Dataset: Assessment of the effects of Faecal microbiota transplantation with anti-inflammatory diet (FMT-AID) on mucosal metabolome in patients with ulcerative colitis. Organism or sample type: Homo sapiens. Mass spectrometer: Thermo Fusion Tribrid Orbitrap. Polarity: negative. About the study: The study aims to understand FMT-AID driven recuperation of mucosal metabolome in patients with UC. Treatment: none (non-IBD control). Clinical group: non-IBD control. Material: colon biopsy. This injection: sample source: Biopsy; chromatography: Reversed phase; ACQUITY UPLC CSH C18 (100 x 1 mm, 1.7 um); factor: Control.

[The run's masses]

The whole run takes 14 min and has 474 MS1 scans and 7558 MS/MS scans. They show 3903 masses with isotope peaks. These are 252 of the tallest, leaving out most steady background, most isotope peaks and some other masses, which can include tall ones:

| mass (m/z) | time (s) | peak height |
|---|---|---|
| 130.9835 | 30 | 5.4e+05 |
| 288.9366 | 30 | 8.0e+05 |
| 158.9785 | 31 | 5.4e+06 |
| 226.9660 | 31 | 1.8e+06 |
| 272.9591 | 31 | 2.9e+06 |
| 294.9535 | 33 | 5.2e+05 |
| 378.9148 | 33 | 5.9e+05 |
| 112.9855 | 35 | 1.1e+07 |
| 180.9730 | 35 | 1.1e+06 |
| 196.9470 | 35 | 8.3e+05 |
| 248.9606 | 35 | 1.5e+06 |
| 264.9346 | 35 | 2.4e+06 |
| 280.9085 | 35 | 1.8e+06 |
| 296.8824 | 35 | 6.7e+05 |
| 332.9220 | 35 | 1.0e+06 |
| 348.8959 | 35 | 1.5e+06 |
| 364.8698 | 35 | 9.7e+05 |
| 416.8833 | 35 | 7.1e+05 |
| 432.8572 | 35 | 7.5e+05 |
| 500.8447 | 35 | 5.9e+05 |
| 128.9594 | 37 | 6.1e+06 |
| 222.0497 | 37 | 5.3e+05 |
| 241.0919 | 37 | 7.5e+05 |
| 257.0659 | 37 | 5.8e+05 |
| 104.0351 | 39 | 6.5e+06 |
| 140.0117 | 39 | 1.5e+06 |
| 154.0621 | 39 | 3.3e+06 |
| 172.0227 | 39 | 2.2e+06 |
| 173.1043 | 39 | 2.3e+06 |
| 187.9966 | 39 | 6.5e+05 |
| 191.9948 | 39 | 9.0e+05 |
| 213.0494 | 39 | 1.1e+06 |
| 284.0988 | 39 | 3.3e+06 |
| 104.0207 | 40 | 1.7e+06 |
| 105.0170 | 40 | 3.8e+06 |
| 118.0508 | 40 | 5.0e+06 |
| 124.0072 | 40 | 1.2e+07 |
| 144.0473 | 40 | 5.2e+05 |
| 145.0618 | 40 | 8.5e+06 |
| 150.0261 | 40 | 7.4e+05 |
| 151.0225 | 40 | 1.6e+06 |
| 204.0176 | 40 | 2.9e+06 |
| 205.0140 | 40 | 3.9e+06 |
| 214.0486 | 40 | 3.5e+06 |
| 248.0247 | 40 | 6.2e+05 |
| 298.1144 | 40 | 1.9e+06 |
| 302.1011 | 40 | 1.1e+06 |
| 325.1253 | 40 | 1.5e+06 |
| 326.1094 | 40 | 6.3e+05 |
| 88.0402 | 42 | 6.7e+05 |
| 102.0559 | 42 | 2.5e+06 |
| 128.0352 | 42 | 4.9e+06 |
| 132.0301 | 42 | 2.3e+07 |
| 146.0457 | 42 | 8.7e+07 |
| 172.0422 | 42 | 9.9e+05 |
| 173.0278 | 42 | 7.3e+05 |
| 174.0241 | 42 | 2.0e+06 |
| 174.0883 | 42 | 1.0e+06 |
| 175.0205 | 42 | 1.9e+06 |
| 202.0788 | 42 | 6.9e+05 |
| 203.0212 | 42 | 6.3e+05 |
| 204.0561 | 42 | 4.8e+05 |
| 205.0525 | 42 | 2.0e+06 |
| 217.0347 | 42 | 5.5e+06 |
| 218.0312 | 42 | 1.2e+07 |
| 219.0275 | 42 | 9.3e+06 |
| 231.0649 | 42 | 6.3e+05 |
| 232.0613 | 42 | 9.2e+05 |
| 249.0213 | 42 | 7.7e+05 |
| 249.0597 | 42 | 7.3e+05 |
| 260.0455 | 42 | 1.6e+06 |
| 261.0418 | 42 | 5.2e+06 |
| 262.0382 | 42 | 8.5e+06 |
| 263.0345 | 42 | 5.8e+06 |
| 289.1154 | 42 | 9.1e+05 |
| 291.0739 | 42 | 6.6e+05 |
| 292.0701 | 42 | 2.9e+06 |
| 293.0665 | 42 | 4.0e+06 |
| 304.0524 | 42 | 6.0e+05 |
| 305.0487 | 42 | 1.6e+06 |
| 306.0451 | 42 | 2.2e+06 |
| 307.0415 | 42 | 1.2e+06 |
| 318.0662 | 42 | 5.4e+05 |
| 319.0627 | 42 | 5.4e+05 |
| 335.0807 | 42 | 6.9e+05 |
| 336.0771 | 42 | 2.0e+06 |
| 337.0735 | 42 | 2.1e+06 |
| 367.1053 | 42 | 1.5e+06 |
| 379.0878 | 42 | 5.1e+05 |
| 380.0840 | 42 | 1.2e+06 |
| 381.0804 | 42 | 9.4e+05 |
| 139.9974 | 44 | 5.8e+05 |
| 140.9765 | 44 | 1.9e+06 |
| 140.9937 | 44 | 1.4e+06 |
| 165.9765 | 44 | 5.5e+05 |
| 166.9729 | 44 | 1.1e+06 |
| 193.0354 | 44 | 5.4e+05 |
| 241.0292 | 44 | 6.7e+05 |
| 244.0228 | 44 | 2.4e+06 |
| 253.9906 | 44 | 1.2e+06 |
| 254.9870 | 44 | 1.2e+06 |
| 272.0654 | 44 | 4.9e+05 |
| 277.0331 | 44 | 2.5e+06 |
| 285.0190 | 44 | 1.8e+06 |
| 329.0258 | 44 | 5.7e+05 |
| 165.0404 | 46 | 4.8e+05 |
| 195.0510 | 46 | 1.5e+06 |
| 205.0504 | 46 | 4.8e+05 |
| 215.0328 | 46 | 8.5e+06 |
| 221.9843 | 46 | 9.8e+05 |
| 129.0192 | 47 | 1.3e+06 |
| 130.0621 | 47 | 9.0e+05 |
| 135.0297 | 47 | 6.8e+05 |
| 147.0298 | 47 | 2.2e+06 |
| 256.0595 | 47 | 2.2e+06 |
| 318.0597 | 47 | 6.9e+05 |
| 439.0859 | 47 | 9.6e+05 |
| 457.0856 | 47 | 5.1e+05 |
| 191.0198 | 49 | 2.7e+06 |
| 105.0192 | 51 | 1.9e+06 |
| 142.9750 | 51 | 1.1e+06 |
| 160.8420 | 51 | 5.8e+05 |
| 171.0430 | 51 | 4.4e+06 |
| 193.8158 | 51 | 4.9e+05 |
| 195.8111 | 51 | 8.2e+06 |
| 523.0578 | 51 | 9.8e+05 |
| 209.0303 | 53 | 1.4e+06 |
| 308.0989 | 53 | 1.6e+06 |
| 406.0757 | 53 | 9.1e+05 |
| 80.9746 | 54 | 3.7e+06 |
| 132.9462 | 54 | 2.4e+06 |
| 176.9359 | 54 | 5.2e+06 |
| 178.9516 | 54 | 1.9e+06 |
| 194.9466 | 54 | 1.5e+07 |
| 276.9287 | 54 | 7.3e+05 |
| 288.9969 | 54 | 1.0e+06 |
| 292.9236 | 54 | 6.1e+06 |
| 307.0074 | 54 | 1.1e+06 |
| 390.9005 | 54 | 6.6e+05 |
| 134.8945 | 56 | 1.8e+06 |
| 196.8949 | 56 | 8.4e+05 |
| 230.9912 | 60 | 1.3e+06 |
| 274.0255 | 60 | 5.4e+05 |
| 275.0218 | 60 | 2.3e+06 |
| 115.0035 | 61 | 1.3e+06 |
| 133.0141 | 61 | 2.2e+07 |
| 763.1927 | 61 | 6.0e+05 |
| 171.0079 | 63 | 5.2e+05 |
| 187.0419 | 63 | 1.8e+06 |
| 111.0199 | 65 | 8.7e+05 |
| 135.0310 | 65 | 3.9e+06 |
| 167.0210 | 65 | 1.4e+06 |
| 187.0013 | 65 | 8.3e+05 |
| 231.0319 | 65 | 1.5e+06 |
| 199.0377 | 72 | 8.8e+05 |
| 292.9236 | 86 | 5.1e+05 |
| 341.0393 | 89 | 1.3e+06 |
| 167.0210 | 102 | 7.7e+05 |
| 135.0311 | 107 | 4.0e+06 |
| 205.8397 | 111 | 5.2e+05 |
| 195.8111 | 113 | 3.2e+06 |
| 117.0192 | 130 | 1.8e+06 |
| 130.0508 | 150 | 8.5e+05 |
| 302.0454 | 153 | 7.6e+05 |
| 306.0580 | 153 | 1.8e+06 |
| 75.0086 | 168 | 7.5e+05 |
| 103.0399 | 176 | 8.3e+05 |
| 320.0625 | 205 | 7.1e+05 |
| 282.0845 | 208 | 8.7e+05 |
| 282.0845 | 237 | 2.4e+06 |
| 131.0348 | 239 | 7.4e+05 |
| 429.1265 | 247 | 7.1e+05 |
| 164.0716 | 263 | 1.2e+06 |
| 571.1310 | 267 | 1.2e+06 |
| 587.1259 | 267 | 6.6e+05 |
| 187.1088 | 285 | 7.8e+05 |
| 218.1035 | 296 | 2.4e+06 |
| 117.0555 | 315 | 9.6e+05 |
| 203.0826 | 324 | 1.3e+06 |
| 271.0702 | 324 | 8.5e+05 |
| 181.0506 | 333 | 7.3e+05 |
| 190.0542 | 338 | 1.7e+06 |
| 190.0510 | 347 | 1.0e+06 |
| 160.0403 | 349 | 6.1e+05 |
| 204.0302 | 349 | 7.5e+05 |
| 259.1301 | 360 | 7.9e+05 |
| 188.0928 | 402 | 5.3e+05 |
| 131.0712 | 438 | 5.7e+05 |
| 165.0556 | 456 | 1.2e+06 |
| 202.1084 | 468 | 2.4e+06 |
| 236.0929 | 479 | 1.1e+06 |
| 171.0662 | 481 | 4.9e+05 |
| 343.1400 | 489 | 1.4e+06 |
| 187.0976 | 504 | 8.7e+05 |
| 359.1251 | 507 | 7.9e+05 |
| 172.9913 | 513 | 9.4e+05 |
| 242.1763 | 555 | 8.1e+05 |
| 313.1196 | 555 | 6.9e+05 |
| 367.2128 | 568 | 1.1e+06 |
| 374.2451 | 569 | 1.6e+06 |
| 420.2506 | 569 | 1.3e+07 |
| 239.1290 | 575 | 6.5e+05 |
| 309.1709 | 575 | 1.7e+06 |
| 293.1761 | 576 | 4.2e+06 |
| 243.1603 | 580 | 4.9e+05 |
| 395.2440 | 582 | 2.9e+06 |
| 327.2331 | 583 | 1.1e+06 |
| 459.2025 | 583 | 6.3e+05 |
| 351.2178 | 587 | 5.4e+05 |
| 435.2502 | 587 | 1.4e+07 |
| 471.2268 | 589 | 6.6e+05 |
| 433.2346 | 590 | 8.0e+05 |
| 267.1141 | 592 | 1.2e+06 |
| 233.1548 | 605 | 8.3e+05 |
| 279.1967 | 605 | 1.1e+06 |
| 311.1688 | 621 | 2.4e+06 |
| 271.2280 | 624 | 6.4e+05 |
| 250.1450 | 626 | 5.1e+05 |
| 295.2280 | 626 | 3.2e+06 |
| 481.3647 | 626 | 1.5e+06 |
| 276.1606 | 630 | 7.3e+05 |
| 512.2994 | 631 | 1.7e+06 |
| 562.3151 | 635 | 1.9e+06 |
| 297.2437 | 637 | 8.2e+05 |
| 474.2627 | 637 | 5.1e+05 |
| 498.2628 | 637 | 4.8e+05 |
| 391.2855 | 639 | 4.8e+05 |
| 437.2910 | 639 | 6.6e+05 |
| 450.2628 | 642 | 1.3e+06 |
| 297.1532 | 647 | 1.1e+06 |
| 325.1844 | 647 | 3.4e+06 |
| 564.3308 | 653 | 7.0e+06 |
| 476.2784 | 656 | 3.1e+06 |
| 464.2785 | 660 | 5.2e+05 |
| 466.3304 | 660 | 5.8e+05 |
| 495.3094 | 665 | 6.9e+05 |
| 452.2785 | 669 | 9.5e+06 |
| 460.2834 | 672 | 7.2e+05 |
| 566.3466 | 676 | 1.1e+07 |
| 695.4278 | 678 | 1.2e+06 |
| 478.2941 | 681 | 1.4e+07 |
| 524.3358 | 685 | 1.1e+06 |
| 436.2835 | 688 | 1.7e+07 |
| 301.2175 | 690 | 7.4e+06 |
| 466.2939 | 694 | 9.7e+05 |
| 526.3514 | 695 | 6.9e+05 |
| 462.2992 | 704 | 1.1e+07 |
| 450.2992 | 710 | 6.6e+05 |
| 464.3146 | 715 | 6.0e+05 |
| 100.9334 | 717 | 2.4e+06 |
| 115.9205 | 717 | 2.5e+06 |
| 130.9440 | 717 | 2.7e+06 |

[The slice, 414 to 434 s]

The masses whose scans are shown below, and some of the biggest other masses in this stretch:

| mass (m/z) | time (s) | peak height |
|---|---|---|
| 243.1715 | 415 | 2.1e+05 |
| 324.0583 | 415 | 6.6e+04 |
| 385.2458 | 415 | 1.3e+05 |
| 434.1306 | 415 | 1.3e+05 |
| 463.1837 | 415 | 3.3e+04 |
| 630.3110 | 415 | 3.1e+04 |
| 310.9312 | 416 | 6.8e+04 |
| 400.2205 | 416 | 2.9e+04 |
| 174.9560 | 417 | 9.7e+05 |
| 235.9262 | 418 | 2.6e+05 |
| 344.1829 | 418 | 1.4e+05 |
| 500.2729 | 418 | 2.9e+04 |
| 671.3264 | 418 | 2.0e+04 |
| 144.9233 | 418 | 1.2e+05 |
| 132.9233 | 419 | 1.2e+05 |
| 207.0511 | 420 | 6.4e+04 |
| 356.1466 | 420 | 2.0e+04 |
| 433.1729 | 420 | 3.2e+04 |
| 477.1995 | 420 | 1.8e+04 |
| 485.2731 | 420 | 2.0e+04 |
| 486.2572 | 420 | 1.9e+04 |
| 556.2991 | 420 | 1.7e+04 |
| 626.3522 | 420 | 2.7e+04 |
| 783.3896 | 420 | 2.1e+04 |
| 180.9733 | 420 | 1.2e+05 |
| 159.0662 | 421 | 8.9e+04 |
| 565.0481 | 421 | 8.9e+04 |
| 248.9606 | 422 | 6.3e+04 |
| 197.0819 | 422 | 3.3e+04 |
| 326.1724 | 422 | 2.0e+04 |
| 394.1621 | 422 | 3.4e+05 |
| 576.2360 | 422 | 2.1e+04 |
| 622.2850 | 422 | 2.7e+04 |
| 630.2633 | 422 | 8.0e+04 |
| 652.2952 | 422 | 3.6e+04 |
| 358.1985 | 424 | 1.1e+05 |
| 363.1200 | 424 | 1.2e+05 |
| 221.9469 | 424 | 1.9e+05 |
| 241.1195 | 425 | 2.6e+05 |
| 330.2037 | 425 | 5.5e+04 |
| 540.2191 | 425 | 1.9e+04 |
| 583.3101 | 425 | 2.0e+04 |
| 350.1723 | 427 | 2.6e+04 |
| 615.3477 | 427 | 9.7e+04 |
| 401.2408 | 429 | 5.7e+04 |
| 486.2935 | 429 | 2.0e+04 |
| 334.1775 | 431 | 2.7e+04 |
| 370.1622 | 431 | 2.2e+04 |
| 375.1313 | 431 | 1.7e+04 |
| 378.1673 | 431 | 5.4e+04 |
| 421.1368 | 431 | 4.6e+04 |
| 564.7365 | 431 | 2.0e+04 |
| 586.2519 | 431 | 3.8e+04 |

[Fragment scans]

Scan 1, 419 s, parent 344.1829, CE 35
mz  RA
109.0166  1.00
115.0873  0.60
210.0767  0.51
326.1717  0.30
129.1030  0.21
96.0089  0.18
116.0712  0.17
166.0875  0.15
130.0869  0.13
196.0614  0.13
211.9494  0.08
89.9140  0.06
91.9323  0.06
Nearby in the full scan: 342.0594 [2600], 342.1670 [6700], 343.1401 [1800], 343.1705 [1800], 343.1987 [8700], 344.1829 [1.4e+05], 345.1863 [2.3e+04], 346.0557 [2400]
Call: Likely formula C15H27N3O6 ([M-H]-, ion C15H26N3O6-). Confidence 0.99.

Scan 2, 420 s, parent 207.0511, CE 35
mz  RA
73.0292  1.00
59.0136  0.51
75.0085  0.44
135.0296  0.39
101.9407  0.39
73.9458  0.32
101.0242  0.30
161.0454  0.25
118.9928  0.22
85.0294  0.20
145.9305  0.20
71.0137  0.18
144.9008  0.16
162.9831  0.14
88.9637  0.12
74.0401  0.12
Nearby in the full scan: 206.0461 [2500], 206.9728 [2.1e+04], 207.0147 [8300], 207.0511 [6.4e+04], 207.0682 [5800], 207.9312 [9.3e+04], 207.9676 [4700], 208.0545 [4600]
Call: The ion is C7H11O7-. Confidence 0.99.

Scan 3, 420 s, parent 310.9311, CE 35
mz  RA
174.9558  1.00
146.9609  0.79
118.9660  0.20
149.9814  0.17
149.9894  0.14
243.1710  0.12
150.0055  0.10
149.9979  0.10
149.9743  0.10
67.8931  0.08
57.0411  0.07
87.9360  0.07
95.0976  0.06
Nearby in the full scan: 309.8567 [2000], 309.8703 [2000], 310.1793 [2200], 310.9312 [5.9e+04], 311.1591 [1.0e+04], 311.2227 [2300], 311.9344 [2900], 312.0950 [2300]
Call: Reads as inorganic or metal-containing ion. Confidence 0.80.

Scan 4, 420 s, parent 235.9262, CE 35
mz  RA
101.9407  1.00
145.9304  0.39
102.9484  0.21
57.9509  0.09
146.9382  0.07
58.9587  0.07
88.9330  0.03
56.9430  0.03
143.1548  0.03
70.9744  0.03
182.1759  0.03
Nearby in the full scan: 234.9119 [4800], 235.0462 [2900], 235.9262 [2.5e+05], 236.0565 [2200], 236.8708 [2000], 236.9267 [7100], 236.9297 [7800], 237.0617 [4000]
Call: Reads as inorganic or metal-containing ion. Confidence 0.80.

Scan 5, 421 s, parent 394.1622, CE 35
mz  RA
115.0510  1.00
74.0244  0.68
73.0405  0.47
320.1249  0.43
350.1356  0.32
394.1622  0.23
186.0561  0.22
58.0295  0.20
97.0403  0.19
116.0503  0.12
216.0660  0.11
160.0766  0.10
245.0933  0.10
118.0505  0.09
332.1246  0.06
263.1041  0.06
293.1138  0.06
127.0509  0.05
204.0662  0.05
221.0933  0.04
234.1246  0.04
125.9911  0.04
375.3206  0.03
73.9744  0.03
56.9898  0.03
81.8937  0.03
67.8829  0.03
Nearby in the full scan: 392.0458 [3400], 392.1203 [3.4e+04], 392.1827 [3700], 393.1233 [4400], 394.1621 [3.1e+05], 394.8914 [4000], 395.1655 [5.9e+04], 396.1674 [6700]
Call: Assigned ions: 115.0510 C4H7N2O2-, 74.0244 C2H4NO2-. The ion is C18H24N3O7-. Confidence 1.00.

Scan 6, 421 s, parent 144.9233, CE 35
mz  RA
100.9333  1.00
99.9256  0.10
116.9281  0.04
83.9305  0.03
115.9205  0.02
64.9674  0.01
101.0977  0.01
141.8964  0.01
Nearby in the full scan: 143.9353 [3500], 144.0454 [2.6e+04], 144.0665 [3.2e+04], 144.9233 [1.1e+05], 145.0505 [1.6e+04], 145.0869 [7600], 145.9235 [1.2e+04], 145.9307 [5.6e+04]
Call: Reads as inorganic or metal-containing ion. Confidence 0.80.

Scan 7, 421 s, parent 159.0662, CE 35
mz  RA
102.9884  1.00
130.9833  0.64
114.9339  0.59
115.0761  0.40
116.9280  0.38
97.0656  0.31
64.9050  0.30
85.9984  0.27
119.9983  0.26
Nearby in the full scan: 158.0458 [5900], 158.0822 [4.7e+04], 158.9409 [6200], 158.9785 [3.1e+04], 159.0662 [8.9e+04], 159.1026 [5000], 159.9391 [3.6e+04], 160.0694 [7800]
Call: The ion is C7H11O4-. Much of the strong signal is not assigned to this ion.

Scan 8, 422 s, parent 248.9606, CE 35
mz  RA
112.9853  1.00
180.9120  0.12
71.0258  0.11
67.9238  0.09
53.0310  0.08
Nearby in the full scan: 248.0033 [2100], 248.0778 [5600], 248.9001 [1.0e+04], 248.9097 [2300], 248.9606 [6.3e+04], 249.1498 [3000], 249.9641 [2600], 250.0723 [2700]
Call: Reads as inorganic or metal-containing ion. Confidence 0.65.

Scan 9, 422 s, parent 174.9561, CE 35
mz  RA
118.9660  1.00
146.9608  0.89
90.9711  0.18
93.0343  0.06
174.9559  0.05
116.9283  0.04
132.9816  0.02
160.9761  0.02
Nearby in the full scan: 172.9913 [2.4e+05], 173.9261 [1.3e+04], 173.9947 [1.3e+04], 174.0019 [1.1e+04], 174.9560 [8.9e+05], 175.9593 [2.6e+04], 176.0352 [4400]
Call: Likely calcium adduct ion: CaC3H3O6-. Confidence 0.89.

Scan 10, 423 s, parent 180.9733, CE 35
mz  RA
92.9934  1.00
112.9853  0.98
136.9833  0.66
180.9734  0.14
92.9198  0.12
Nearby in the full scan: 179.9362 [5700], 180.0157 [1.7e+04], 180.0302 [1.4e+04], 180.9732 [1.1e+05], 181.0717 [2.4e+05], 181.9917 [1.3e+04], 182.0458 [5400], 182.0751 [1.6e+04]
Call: Reads as inorganic or metal-containing ion. Confidence 0.80. The spectrum may be mixed.

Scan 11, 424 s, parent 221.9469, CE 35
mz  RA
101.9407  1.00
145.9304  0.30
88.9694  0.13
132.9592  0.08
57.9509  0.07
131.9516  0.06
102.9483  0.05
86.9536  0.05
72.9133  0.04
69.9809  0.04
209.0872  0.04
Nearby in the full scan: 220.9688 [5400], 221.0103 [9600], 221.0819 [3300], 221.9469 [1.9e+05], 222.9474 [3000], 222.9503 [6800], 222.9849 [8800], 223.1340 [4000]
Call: Reads as inorganic or metal-containing ion. Confidence 0.80.

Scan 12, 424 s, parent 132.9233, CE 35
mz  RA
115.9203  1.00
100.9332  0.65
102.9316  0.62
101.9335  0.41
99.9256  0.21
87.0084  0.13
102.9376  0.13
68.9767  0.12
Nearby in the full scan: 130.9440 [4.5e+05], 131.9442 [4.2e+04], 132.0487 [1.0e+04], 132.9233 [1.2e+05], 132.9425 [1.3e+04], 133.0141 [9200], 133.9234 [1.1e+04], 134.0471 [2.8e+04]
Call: Reads as inorganic or metal-containing ion. Confidence 0.80.

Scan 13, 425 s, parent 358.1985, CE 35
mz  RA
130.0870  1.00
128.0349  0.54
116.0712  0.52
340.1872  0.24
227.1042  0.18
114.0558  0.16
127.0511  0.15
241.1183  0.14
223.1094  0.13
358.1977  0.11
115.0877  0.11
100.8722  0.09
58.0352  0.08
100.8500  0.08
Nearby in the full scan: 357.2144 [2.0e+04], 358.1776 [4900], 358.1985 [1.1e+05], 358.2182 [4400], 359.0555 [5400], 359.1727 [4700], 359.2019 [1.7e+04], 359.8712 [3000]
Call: Fragment formulas: 130.0870 C6H12NO2-, 128.0349 C5H6NO3-, 116.0712 C5H10NO2-. Likely formula C16H29N3O6 ([M-H]-, ion C16H28N3O6-). Confidence 1.00.
Chance of each structure for C16H29N3O6 [M-H]-: Val-Glu-Ile, CCC(C)C(NC(=O)C(CCC(=O)O)NC(=O)C(N)C(C)C)C(=O)O, p=9% | Val-Glu-Leu, CC(C)CC(NC(=O)C(CCC(=O)O)NC(=O)C(N)C(C)C)C(=O)O, p=7% | something else, p=84%

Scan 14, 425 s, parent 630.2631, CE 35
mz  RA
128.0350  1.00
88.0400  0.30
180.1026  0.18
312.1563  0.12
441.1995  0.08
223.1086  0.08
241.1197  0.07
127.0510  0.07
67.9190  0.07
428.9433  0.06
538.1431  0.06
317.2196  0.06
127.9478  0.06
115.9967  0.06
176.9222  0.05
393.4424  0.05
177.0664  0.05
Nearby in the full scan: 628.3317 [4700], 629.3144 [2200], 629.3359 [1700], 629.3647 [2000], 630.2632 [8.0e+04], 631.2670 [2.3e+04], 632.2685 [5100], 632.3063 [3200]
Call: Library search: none. Formula: undetermined.

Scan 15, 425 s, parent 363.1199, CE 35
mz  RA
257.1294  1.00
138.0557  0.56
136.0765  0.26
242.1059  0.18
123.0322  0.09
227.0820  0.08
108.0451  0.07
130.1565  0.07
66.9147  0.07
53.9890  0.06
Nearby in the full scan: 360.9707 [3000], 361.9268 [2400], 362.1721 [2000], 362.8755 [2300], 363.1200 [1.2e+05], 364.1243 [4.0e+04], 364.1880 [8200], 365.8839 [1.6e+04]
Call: Ion formula probably C17H19N2O7-. Confidence 0.57.

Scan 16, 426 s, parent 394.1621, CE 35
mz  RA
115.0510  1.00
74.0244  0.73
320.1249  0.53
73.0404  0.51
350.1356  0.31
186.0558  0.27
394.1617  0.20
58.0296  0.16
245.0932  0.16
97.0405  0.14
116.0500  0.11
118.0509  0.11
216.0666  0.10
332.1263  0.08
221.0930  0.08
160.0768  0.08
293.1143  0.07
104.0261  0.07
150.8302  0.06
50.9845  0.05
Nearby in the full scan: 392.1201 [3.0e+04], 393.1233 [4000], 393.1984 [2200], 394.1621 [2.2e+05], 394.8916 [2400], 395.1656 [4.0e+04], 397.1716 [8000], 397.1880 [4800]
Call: The ion is C18H24N3O7-. Confidence 1.00. Likely class: Polypeptides.

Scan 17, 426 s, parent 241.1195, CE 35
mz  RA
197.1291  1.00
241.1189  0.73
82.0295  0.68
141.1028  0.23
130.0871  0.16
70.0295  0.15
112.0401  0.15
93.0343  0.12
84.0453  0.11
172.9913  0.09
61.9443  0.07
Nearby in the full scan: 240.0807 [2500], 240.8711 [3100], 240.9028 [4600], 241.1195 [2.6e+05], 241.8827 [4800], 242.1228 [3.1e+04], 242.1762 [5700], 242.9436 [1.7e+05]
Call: Likely formula C11H18N2O4 ([M-H]-, ion C11H17N2O4-). Confidence 0.96. Likely class: Carboxylic acids and derivatives.
Chance of each structure for C11H18N2O4 [M-H]-: Pyroglutamylleucine, CC(C)CC(NC(=O)C1CCC(=O)N1)C(=O)O, p=41% | PyroglutamylIsoleucine, CCC(C)C(NC(=O)C1CCC(=O)N1)C(=O)O, p=28% | 2-[(5-oxopyrrolidine-2-carbonyl)amino]hexanoic acid, CCCCC(NC(=O)C1CCC(=O)N1)C(=O)O, p=5% | something else, p=26%

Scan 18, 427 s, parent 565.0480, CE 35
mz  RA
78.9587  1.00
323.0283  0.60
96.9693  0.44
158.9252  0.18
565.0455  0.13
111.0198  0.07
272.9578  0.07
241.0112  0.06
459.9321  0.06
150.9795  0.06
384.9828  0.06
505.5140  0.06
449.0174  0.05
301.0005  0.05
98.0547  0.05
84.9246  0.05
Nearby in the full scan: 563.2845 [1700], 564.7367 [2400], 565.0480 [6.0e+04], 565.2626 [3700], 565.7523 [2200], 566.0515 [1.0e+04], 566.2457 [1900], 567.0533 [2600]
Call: Marker ions: 96.9693 dihydrogen phosphate, 78.9587 metaphosphate. Putatively Uridine diphosphate glucose (C15H24N2O17P2, [M-H]-): O=c1nc(O)ccn1C1OC(COP(=O)(O)OP(=O)(O)OC2OC(CO)C(O)C(O)C2O)C(O)C1O Isomers are not excluded.

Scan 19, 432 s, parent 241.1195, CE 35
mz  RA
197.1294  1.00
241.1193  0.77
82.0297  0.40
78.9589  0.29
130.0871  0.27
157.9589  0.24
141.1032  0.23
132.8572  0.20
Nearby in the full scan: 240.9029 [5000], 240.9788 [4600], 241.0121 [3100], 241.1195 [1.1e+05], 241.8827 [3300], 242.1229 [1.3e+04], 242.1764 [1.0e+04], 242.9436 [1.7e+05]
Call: Likely formula C11H18N2O4 ([M-H]-, ion C11H17N2O4-). Confidence 0.94. Likely class: Carboxylic acids and derivatives.
Chance of each structure for C11H18N2O4 [M-H]-: Pyroglutamylleucine, CC(C)CC(NC(=O)C1CCC(=O)N1)C(=O)O, p=29% | PyroglutamylIsoleucine, CCC(C)C(NC(=O)C1CCC(=O)N1)C(=O)O, p=11% | something else, p=60%

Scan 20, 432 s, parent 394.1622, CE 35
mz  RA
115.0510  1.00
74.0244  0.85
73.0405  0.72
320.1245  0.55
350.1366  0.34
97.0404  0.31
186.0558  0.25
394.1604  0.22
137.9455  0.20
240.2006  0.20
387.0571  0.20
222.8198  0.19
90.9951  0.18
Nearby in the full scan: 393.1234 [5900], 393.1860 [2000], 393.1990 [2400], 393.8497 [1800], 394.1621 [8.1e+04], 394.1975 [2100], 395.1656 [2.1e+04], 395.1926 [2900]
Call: The ion is C18H24N3O7-. Confidence 1.00.

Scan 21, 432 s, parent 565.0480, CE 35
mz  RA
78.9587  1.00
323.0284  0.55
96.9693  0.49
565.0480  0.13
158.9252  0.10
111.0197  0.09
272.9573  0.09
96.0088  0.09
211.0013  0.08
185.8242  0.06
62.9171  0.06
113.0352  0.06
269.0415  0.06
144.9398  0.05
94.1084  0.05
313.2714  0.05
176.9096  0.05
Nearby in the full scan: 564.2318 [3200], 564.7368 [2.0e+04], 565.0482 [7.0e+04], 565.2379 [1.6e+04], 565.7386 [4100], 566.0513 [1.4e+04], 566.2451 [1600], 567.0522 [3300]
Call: Marker ions: 96.9693 dihydrogen phosphate, 78.9587 metaphosphate. Tentative: Uridine diphosphate glucose (C15H24N2O17P2, [M-H]-), O=c1nc(O)ccn1C1OC(COP(=O)(O)OP(=O)(O)OC2OC(CO)C(O)C(O)C2O)C(O)C1O, or a close isomer.

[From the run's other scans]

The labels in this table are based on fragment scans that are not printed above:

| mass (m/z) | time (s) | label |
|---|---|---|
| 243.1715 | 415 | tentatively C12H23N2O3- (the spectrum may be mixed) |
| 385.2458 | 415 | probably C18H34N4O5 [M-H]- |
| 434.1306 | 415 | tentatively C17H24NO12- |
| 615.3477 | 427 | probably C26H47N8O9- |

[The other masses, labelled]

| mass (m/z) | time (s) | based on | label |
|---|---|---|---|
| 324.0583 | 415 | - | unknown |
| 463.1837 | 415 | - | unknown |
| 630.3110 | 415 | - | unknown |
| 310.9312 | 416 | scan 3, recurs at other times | probably an inorganic or metal-containing ion (perhaps background, or a peak's tail) |
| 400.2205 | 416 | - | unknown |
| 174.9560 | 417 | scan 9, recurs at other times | probably a calcium adduct ion (perhaps background, or a peak's tail) |
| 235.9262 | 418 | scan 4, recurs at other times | probably an inorganic or metal-containing ion (perhaps background, or a peak's tail) |
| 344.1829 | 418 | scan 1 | probably C15H27N3O6 [M-H]- |
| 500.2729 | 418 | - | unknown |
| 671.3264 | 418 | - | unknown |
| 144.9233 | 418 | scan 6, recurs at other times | probably an inorganic or metal-containing ion (perhaps background, or a peak's tail) |
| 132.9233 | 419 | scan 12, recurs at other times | probably an inorganic or metal-containing ion (perhaps background, or a peak's tail) |
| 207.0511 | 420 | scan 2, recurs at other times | C7H11O7- (perhaps background, or a peak's tail) |
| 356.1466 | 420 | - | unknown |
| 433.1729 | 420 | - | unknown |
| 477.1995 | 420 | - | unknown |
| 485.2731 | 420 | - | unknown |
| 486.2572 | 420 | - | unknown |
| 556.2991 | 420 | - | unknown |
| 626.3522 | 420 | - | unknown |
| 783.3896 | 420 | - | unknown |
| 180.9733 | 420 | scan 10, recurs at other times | probably an inorganic or metal-containing ion (perhaps background, or a peak's tail) |
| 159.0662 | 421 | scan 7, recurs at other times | probably C7H11O4- (the spectrum may be mixed) (perhaps background, or a peak's tail) |
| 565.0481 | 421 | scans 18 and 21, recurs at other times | putatively Uridine diphosphate glucose or an isomer, C15H24N2O17P2 [M-H]- (perhaps background, or a peak's tail) |
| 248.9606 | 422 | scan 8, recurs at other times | probably an inorganic or metal-containing ion (perhaps background, or a peak's tail) |
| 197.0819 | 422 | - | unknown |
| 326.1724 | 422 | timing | probably [M-H-H2O]- of the molecule that gives 344.1829 (C15H27N3O6) |
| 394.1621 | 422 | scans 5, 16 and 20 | C18H24N3O7- |
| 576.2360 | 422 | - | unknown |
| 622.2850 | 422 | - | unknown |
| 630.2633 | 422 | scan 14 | unknown |
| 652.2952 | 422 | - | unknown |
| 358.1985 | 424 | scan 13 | probably C16H29N3O6 [M-H]- |
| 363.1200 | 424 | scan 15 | tentatively C17H19N2O7- |
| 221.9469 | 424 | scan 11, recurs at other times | probably an inorganic or metal-containing ion (perhaps background, or a peak's tail) |
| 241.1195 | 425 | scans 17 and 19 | probably C11H18N2O4 [M-H]- |
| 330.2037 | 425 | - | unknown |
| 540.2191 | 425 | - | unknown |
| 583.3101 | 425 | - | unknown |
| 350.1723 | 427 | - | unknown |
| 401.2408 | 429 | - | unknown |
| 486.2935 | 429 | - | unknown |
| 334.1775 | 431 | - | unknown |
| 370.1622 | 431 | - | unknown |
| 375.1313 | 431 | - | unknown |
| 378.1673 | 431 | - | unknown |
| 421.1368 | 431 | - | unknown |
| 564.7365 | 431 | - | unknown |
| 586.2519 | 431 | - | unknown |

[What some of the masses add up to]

- At 418 s, 2 masses probably come from one molecule, C15H27N3O6: 344.1829 [M-H]- and 326.1724 [M-H-H2O]-.